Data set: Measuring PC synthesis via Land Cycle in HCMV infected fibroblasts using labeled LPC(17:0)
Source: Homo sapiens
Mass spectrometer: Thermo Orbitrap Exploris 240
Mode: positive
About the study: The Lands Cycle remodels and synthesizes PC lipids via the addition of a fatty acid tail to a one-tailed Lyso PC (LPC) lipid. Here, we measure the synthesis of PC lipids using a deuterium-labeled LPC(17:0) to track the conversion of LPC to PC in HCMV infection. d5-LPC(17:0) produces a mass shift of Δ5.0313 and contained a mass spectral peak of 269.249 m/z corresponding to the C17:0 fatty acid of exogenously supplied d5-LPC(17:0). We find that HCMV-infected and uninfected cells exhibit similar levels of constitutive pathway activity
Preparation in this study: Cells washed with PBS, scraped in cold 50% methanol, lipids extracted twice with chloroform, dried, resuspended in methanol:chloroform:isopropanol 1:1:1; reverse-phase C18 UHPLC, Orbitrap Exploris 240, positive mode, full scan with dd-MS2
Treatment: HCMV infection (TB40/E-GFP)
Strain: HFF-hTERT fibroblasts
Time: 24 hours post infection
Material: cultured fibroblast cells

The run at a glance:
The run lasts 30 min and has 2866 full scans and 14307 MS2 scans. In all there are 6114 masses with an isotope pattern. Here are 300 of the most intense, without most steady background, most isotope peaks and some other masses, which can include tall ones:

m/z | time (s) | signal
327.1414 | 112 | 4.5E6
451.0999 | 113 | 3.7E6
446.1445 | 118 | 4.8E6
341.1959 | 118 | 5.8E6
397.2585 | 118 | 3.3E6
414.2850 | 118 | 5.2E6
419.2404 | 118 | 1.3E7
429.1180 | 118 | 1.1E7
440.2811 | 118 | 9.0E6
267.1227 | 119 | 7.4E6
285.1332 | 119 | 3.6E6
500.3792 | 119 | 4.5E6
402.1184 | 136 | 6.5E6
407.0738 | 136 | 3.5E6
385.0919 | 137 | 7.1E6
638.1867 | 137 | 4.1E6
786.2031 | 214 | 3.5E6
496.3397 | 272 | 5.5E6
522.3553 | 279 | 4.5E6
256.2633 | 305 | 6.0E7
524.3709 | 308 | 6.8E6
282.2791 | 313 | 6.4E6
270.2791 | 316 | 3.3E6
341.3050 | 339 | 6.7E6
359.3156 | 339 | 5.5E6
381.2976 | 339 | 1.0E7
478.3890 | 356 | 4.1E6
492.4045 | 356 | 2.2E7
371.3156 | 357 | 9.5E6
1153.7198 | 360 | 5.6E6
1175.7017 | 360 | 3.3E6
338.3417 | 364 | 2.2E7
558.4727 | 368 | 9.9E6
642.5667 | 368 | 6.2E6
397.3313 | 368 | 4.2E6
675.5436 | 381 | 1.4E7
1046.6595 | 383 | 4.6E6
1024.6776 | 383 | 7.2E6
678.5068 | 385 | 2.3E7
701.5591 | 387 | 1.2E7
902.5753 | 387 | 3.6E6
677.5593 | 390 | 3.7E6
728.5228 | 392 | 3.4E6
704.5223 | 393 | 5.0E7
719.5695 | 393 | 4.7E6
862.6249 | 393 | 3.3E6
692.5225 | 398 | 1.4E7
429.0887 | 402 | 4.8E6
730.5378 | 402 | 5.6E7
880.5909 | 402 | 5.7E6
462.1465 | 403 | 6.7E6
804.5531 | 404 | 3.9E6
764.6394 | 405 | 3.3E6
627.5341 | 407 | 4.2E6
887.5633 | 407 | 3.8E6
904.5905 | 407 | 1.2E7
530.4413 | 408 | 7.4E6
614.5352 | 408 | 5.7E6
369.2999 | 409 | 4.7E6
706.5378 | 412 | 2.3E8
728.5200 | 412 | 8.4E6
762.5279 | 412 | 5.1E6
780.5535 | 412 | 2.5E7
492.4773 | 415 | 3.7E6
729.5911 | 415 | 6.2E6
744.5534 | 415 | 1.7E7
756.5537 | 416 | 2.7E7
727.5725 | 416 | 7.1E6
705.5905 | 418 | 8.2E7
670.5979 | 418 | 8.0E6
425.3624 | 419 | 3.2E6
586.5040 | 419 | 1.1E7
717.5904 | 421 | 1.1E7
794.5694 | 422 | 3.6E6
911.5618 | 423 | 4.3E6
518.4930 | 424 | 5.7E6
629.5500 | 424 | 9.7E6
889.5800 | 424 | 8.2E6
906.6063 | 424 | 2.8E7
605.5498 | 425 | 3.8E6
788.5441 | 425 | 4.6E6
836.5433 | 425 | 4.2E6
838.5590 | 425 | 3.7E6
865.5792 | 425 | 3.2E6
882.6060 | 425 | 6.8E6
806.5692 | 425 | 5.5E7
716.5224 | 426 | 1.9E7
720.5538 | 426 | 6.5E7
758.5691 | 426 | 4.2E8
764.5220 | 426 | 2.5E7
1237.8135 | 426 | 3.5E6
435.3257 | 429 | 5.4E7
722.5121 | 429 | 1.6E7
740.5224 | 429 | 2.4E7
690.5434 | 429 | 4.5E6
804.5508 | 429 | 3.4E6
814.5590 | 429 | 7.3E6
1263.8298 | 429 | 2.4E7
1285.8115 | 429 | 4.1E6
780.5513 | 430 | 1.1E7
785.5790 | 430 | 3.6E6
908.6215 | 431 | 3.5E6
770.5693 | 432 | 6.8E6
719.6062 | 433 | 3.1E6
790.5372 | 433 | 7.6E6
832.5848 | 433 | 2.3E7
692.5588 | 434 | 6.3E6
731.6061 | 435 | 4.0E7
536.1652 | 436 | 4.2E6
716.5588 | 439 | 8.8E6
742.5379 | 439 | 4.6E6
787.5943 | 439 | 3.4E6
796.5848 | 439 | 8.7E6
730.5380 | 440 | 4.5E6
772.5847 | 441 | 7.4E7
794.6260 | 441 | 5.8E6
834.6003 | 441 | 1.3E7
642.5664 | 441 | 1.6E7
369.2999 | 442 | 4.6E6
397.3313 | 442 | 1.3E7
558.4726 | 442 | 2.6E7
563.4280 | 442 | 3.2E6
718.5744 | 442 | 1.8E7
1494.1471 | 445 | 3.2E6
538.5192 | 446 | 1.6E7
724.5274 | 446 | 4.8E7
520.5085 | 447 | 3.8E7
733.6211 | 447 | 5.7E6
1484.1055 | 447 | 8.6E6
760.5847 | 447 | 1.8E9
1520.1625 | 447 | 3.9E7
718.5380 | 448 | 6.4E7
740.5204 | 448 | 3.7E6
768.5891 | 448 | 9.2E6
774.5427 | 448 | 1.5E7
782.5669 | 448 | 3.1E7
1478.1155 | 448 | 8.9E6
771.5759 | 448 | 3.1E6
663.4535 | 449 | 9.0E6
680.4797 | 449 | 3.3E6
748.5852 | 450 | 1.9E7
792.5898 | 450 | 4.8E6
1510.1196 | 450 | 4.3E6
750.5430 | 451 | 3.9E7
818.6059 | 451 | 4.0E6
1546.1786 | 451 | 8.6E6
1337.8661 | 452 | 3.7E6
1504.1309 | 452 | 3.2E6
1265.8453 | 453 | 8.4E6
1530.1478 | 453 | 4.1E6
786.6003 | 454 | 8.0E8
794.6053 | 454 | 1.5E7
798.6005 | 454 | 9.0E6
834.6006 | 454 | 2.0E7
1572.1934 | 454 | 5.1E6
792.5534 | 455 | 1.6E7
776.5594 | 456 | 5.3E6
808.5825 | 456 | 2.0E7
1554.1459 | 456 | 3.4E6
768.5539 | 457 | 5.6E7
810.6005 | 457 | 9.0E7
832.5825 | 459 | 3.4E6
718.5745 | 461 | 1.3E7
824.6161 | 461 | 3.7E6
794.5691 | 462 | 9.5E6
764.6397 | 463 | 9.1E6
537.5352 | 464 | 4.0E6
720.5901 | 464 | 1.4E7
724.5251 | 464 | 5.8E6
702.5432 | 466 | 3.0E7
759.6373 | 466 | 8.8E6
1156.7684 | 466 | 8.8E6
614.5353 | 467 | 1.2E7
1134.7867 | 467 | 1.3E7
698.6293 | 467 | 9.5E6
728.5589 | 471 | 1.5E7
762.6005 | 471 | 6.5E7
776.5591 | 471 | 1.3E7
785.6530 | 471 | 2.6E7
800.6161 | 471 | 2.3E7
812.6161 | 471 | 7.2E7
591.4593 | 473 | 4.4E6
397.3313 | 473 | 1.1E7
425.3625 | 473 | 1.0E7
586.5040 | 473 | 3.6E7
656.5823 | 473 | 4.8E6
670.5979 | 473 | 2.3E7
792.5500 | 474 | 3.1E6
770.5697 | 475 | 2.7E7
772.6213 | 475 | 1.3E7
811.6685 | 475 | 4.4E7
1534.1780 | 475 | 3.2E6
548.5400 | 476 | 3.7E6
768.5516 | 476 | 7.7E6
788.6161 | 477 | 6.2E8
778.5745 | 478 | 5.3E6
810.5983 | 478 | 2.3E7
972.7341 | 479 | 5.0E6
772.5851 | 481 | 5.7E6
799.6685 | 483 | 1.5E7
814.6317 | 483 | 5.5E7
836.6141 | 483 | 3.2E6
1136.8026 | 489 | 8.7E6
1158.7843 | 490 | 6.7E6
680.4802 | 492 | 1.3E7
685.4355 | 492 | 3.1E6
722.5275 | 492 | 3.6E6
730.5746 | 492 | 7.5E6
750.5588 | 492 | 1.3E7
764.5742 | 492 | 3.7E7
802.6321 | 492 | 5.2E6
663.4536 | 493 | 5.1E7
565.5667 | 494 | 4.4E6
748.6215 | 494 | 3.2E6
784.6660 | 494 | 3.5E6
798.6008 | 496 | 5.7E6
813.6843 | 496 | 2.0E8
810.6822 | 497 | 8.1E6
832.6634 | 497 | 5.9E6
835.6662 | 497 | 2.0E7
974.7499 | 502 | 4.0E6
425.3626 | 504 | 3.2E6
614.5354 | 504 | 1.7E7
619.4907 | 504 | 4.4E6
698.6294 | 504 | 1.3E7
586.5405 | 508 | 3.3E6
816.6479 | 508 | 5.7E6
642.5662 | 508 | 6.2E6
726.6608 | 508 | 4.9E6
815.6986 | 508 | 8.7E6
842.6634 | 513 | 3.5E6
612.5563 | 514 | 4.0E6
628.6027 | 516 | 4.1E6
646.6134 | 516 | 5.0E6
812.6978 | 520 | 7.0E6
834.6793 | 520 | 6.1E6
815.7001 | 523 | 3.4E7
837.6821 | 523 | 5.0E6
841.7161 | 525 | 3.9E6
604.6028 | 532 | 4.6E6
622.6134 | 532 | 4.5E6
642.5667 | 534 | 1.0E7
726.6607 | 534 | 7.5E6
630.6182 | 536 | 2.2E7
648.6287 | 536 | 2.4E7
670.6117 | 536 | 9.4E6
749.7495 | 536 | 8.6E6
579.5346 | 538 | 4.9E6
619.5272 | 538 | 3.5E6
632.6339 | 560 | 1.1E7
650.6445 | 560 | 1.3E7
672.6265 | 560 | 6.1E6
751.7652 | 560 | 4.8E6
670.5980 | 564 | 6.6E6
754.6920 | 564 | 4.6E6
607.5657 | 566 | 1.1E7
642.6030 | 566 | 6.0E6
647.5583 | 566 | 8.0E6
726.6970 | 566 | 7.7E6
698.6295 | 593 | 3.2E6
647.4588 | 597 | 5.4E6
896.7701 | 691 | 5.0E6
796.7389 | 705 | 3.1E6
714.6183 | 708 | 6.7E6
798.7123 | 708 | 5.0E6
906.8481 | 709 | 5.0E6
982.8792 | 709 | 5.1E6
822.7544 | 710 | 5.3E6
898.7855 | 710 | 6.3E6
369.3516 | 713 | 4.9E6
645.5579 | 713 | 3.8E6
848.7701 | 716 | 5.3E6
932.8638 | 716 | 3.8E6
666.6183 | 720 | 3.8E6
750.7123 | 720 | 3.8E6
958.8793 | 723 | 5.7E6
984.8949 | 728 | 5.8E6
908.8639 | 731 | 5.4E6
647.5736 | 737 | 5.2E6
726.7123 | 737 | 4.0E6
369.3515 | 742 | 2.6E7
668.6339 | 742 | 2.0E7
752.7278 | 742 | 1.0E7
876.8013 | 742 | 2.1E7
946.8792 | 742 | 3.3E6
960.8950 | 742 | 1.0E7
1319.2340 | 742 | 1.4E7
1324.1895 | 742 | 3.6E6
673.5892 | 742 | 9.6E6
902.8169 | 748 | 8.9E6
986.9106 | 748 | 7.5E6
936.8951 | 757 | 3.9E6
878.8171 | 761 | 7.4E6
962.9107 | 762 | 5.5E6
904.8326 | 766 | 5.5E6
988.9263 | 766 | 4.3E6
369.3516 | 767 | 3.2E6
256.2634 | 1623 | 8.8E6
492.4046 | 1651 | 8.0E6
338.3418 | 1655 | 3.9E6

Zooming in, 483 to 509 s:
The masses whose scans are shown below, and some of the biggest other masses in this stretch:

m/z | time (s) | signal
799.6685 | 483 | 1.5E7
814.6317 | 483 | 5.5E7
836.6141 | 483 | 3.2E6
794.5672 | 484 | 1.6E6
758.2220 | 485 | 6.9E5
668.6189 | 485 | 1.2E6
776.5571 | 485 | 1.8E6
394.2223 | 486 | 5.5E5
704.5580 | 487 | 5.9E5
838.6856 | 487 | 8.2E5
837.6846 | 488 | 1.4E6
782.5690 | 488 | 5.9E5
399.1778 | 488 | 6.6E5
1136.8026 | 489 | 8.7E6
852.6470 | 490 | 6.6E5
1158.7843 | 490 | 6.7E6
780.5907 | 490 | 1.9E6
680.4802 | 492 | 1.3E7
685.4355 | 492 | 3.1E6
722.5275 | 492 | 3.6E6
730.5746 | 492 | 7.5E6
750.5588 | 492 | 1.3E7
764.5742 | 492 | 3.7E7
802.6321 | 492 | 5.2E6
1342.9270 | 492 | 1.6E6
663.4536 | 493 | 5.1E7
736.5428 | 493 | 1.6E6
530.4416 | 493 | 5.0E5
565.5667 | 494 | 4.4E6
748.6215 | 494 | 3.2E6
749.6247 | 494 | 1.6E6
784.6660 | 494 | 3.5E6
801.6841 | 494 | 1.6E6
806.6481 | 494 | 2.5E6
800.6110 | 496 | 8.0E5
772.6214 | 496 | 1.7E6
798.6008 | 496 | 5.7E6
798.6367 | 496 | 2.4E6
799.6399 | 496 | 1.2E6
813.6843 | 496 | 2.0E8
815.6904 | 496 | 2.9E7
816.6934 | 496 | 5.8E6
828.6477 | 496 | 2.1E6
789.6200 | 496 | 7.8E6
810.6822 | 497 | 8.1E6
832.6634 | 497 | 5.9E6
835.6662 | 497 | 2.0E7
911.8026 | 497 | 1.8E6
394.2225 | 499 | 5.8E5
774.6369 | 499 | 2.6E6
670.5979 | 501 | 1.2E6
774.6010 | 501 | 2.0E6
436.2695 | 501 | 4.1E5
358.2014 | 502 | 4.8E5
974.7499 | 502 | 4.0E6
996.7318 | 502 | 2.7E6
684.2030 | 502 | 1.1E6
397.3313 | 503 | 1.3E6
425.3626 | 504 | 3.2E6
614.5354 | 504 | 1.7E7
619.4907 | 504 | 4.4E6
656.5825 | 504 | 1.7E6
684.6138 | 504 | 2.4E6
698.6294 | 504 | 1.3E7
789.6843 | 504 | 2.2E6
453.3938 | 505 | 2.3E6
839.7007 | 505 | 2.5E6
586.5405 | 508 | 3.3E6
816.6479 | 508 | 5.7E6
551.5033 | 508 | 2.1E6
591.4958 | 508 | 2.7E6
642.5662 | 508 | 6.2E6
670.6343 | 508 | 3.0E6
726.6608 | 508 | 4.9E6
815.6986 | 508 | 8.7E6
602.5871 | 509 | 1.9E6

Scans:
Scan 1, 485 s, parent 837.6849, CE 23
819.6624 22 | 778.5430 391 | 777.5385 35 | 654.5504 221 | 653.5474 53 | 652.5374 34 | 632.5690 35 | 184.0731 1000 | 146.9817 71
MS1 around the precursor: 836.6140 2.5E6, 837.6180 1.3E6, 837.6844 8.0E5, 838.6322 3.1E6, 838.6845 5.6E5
Probably SM 44:4;O2, C49H93N2O6P, as [M+H]+. Confidence 0.79. The spectrum may be mixed.

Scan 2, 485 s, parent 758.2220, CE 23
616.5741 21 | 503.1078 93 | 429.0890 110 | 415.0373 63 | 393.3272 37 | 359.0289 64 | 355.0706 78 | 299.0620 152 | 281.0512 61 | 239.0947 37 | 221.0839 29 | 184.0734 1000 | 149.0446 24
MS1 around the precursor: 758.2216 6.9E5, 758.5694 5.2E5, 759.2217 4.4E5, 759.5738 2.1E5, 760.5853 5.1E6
Likely siloxane background ion. Confidence 0.95. The spectrum may be mixed.

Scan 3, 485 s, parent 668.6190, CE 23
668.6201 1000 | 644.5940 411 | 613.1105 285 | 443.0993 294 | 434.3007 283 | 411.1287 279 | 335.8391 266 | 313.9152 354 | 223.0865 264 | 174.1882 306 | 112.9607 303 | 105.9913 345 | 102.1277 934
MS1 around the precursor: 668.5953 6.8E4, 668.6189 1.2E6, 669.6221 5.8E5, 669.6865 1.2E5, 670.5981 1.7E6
Ion formula probably C41H82NO5+. A better scan would help confirm this. Some main peaks are unassigned, so the spectrum may be mixed.

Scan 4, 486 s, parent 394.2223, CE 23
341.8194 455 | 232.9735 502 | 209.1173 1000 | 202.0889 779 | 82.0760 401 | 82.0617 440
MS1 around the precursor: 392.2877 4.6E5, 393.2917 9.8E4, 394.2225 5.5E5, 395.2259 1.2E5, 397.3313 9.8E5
Ion formula probably C21H32NO6+.

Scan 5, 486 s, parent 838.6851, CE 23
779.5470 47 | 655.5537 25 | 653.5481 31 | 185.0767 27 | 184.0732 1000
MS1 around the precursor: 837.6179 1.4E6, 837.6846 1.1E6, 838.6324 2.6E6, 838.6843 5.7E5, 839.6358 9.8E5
Probably SM 44:4;O2, C49H93N2O6P, as [M+H]+. The selected precursor is its M+1 isotope peak. Confidence 0.73. The spectrum may be mixed.

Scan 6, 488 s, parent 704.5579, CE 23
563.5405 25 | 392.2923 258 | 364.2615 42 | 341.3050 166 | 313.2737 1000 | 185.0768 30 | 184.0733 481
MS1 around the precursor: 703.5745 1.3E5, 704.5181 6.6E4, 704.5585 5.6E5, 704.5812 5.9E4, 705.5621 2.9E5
Tentatively the lipid PE O-34:1 (C39H78NO7P, [M+H]+). Confidence 0.51.

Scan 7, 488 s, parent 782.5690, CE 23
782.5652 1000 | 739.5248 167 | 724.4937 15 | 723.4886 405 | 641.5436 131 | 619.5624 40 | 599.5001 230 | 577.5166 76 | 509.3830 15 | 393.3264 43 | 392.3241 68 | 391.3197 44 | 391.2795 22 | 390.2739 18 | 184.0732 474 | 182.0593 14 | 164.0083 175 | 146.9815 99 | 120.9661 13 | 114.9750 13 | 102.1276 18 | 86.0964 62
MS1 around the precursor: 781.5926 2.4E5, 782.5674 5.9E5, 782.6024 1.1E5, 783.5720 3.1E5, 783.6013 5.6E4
Ion formula probably C42H82NNaO8P+. This ion alone may not settle the call. Confidence 0.84.

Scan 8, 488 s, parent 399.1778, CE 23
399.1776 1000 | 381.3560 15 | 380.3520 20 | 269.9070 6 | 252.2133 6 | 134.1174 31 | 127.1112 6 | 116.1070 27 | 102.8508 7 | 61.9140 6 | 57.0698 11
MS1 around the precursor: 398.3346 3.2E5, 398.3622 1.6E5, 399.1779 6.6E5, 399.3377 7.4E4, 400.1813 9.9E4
Ion formula probably C21H28NaO6+. This ion alone may not settle the call.

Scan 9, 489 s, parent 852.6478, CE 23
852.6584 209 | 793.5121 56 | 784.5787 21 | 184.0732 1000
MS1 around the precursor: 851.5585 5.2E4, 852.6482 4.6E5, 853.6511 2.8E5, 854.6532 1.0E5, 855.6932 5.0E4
Ion formula probably C49H91NO8P+. Confidence 0.72.

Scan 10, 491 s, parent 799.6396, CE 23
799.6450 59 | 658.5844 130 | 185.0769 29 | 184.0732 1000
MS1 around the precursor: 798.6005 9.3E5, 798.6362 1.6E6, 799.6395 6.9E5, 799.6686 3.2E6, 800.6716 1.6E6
[M+H]+ of PC O-38:3, C46H88NO7P. The selected precursor is its M+1 isotope peak. Confidence 0.92. The spectrum may be mixed.

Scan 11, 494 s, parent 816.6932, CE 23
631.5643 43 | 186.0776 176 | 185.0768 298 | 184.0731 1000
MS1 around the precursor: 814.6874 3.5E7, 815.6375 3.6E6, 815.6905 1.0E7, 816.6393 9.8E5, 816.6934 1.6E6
Ion formula probably C46H95N3O6P+. This ion alone may not settle the call. Confidence 0.76.

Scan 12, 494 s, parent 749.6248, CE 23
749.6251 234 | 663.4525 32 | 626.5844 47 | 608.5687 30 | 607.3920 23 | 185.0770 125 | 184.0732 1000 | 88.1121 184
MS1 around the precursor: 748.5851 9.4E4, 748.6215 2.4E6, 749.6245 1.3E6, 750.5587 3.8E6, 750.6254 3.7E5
Probably PC O-34:0, C42H86NO7P, as [M+H]+. The selected precursor is its M+1 isotope peak. Confidence 0.83.

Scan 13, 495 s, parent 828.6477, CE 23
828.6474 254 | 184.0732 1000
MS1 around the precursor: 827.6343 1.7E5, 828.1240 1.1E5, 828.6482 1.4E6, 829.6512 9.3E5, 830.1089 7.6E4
C47H91NO8P+; most likely C47H90NO8P as [M+H]+. No structure assigned. Confidence 0.84. Likely class: Glycerophospholipids.

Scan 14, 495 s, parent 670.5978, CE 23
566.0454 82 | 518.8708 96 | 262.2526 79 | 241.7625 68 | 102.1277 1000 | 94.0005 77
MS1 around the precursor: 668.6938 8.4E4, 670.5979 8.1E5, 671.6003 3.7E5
Ion formula probably C40H80NO6+. Confidence 0.52.

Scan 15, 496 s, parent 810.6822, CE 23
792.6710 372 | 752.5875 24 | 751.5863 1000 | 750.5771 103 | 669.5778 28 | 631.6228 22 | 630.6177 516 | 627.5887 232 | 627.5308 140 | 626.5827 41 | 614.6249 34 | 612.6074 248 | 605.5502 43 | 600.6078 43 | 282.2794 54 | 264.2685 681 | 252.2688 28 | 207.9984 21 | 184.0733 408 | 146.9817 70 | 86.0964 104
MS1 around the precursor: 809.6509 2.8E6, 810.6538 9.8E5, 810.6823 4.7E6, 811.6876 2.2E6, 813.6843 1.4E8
Level 3: HexCer 18:1;O2/24:1 | C48H91NO8 | [M+H]+.

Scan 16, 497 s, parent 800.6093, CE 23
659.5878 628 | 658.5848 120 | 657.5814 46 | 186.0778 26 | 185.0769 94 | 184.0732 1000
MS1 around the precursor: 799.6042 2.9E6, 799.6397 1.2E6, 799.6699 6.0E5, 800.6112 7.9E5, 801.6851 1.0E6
Ion formula probably C45H85NO8P+. The selected precursor is its M+2 isotope peak. Confidence 0.63. The spectrum may be mixed.

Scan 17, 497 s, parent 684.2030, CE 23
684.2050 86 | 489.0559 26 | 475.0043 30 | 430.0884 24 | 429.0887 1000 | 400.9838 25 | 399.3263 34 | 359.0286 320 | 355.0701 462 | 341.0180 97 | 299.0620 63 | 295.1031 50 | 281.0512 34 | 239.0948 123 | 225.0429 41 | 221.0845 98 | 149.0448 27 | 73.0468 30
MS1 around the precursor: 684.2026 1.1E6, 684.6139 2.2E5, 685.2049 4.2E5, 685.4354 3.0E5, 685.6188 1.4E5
Likely siloxane background ion. Confidence 0.95.

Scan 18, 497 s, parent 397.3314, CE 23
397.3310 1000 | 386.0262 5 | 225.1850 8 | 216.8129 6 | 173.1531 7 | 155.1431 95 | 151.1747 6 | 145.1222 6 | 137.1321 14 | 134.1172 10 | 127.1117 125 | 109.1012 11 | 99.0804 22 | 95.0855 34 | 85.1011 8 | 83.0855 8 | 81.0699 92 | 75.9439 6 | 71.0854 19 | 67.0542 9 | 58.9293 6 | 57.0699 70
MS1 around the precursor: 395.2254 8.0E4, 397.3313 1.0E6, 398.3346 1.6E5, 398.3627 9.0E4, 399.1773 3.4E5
Composition C24H45O4+; not identified further. Confidence 0.99. Likely class: Fatty Acyls.
Chance of each structure for C24H46O5 [M+H-H2O]+: 0.18 [2-(hydroxymethyl)-2-(octanoyloxymethyl)butyl] decanoate, CCCCCCCCCC(=O)OCC(CC)(CO)COC(=O)CCCCCCC; 0.82 something else

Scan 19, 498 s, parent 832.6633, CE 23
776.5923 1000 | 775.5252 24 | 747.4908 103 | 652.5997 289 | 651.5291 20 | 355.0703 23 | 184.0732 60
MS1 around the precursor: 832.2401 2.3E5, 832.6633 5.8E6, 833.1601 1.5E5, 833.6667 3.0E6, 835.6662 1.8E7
Comes out with scan 15, and together they fit one molecule, C48H91NO8, as [M+H]+ there and [M+Na]+ here. That would make the ion C48H91NNaO8+.

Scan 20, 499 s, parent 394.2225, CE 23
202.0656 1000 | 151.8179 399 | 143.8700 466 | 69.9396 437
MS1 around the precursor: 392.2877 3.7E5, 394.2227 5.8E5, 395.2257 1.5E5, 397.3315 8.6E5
Ion formula probably C21H32NO6+.

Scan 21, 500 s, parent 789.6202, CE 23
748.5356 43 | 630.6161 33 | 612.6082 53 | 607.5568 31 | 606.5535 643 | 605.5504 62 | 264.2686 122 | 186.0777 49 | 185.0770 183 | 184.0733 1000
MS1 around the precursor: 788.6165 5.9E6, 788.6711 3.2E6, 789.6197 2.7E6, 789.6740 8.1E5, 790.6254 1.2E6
Probably PC 36:1, C44H86NO8P, as [M+H]+. The selected precursor is its M+1 isotope peak. Confidence 0.85.

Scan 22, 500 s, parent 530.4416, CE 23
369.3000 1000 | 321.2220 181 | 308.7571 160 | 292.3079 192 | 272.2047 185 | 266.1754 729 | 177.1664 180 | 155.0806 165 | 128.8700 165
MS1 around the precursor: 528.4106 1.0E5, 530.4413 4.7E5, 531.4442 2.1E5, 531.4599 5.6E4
Ion formula probably C30H60NO6+. Confidence 0.76.

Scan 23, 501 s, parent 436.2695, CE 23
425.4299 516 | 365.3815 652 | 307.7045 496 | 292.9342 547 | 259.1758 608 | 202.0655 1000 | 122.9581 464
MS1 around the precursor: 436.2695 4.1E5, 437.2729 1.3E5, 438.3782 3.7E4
Ion formula probably C24H38NO6+. Some main peaks are unassigned, so the spectrum may be mixed.

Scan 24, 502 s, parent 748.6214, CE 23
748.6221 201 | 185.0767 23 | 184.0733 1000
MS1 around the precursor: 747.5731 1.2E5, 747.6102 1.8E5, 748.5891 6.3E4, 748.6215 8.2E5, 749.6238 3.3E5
C42H87NO7P+; most likely C42H86NO7P as [M+H]+. No structure assigned. Confidence 0.89. Likely class: Glycerophospholipids.

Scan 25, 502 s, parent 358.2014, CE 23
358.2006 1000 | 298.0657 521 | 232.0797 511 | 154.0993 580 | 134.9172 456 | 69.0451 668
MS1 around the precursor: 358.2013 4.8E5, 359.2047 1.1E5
Ion formula probably C21H28NO4+. A better scan would help confirm this.

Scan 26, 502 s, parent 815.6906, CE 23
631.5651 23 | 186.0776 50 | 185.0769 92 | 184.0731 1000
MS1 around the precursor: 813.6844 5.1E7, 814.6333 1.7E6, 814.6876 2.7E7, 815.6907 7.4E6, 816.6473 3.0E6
Probably SM 42:2;O2, C47H93N2O6P, as [M+H]+. The selected precursor is its M+2 isotope peak. Confidence 0.88.

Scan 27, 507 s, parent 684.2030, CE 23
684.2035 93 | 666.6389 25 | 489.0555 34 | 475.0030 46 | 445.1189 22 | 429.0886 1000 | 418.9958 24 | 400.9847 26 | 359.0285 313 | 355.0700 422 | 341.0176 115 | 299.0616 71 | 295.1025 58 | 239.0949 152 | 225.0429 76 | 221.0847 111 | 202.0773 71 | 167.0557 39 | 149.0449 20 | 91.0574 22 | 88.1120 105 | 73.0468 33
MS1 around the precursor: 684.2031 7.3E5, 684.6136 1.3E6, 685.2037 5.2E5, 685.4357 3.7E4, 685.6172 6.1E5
Likely siloxane background ion. Confidence 0.95. The spectrum may be mixed.

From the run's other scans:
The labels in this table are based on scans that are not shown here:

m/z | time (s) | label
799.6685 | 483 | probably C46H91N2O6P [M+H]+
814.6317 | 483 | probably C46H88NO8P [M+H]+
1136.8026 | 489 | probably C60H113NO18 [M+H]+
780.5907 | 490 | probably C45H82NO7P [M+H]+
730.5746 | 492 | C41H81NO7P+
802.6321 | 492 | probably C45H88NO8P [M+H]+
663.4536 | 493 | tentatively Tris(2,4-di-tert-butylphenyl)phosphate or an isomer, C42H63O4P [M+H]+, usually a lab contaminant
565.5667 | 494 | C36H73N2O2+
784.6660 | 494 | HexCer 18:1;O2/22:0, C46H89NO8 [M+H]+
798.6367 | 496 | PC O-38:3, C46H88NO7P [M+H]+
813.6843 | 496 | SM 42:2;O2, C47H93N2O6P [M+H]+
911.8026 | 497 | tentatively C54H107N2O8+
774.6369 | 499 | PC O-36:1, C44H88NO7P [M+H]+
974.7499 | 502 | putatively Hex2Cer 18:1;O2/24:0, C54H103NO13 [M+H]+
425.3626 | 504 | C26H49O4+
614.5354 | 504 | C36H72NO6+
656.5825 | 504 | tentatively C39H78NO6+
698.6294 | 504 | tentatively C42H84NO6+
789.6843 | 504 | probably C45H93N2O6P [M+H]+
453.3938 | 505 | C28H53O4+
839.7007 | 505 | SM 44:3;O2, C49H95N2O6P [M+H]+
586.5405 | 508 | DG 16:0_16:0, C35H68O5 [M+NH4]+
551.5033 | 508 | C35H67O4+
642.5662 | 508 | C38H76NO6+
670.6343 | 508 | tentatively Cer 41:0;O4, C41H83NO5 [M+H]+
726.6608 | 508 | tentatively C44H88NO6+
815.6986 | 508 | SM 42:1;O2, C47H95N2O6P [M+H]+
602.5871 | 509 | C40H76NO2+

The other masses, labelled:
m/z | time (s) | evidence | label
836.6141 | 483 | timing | probably [M+Na]+ of the molecule that gives 814.6317 (C46H88NO8P)
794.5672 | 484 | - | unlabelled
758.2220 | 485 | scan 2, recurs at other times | probably a siloxane background ion (perhaps background, or a peak's tail)
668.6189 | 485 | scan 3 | tentatively C41H82NO5+ (the spectrum may be mixed)
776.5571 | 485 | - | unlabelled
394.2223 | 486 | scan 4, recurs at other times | tentatively C21H32NO6+ (perhaps background, or a peak's tail)
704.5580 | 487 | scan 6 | tentatively PE O-34:1, C39H78NO7P [M+H]+
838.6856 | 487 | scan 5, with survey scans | probably an isotope peak of 837.6846
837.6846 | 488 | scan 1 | likely SM 44:4;O2, C49H93N2O6P [M+H]+ (the spectrum may be mixed)
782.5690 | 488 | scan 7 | tentatively C42H82NNaO8P+
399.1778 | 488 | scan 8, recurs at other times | tentatively C21H28NaO6+ (perhaps background, or a peak's tail)
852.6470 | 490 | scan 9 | tentatively C49H91NO8P+
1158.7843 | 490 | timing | probably [M+Na]+ of the molecule that gives 1136.8026 (C60H113NO18)
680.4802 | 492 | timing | probably [M+NH4]+ of the molecule that gives 663.4536 (tentatively Tris(2,4-di-tert-butylphenyl)phosphate or an isomer), usually a lab contaminant
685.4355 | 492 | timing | probably [M+Na]+ of the molecule that gives 663.4536 (tentatively Tris(2,4-di-tert-butylphenyl)phosphate or an isomer), usually a lab contaminant
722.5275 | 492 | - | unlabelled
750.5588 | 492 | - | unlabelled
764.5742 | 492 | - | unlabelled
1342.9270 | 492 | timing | probably [2M+NH4]+ of the molecule that gives 663.4536 (tentatively Tris(2,4-di-tert-butylphenyl)phosphate or an isomer), usually a lab contaminant
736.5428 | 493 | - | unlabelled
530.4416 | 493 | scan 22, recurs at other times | tentatively C30H60NO6+ (perhaps background, or a peak's tail)
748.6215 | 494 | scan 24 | probably C42H86NO7P [M+H]+
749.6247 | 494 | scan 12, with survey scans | probably an isotope peak of 748.6215
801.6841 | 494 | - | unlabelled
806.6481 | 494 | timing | probably [M+Na]+ of the molecule that gives 784.6660 (HexCer 18:1;O2/22:0)
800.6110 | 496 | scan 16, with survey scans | probably an isotope peak of 798.6008
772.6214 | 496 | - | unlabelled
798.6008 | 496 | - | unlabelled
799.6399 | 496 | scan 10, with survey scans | probably an isotope peak of 798.6367
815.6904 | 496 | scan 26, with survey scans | probably an isotope peak of 813.6843
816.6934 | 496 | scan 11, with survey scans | probably an isotope peak of 813.6843, and not the ion that its scan alone suggests
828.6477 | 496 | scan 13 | probably C47H90NO8P [M+H]+
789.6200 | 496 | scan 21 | perhaps an isotope peak of C44H87NO8P+
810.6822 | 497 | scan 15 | HexCer 18:1;O2/24:1, C48H91NO8 [M+H]+
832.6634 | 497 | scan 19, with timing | probably [M+Na]+ of the molecule that gives 810.6822 (HexCer 18:1;O2/24:1)
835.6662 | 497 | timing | probably [M+Na]+ of the molecule that gives 813.6843 (SM 42:2;O2)
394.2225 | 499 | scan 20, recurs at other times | tentatively C21H32NO6+ (perhaps background, or a peak's tail)
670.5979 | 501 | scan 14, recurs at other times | tentatively C40H80NO6+ (perhaps background, or a peak's tail)
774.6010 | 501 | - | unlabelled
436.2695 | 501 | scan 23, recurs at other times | tentatively C24H38NO6+ (the spectrum may be mixed) (perhaps background, or a peak's tail)
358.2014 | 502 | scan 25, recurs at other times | tentatively C21H28NO4+ (perhaps background, or a peak's tail)
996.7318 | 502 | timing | probably [M+Na]+ of the molecule that gives 974.7499 (putatively Hex2Cer 18:1;O2/24:0)
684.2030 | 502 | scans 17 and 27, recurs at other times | probably a siloxane background ion (perhaps background, or a peak's tail)
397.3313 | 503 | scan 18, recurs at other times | C24H45O4+ (perhaps background, or a peak's tail)
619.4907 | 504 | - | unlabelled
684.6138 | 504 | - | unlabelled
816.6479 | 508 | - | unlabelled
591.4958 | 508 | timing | probably [M+Na]+ of the molecule that gives 586.5405 (DG 16:0_16:0)

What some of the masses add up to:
- At 483 s, 2 masses probably come from one molecule, C46H88NO8P: 814.6317 [M+H]+ and 836.6141 [M+Na]+.
- At 489 s, 2 masses probably come from one molecule, C60H113NO18: 1136.8026 [M+H]+ and 1158.7843 [M+Na]+.
- At 493 s, 4 masses probably come from one molecule, tentatively Tris(2,4-di-tert-butylphenyl)phosphate or an isomer (C42H63O4P), usually a lab contaminant: 663.4536 [M+H]+, 685.4355 [M+Na]+, 680.4802 [M+NH4]+ and 1342.9270 [2M+NH4]+.
- At 494 s, 2 masses probably come from one molecule, HexCer 18:1;O2/22:0 (C46H89NO8): 784.6660 [M+H]+ and 806.6481 [M+Na]+.
- At 496 s, 2 masses probably come from one molecule, SM 42:2;O2 (C47H93N2O6P): 813.6843 [M+H]+ and 835.6662 [M+Na]+.
- At 497 s, 2 masses probably come from one molecule, HexCer 18:1;O2/24:1 (C48H91NO8): 810.6822 [M+H]+ and 832.6634 [M+Na]+.
- At 502 s, 2 masses probably come from one molecule, putatively Hex2Cer 18:1;O2/24:0 (C54H103NO13): 974.7499 [M+H]+ and 996.7318 [M+Na]+.
- At 508 s, 2 masses probably come from one molecule, DG 16:0_16:0 (C35H68O5): 586.5405 [M+NH4]+ and 591.4958 [M+Na]+.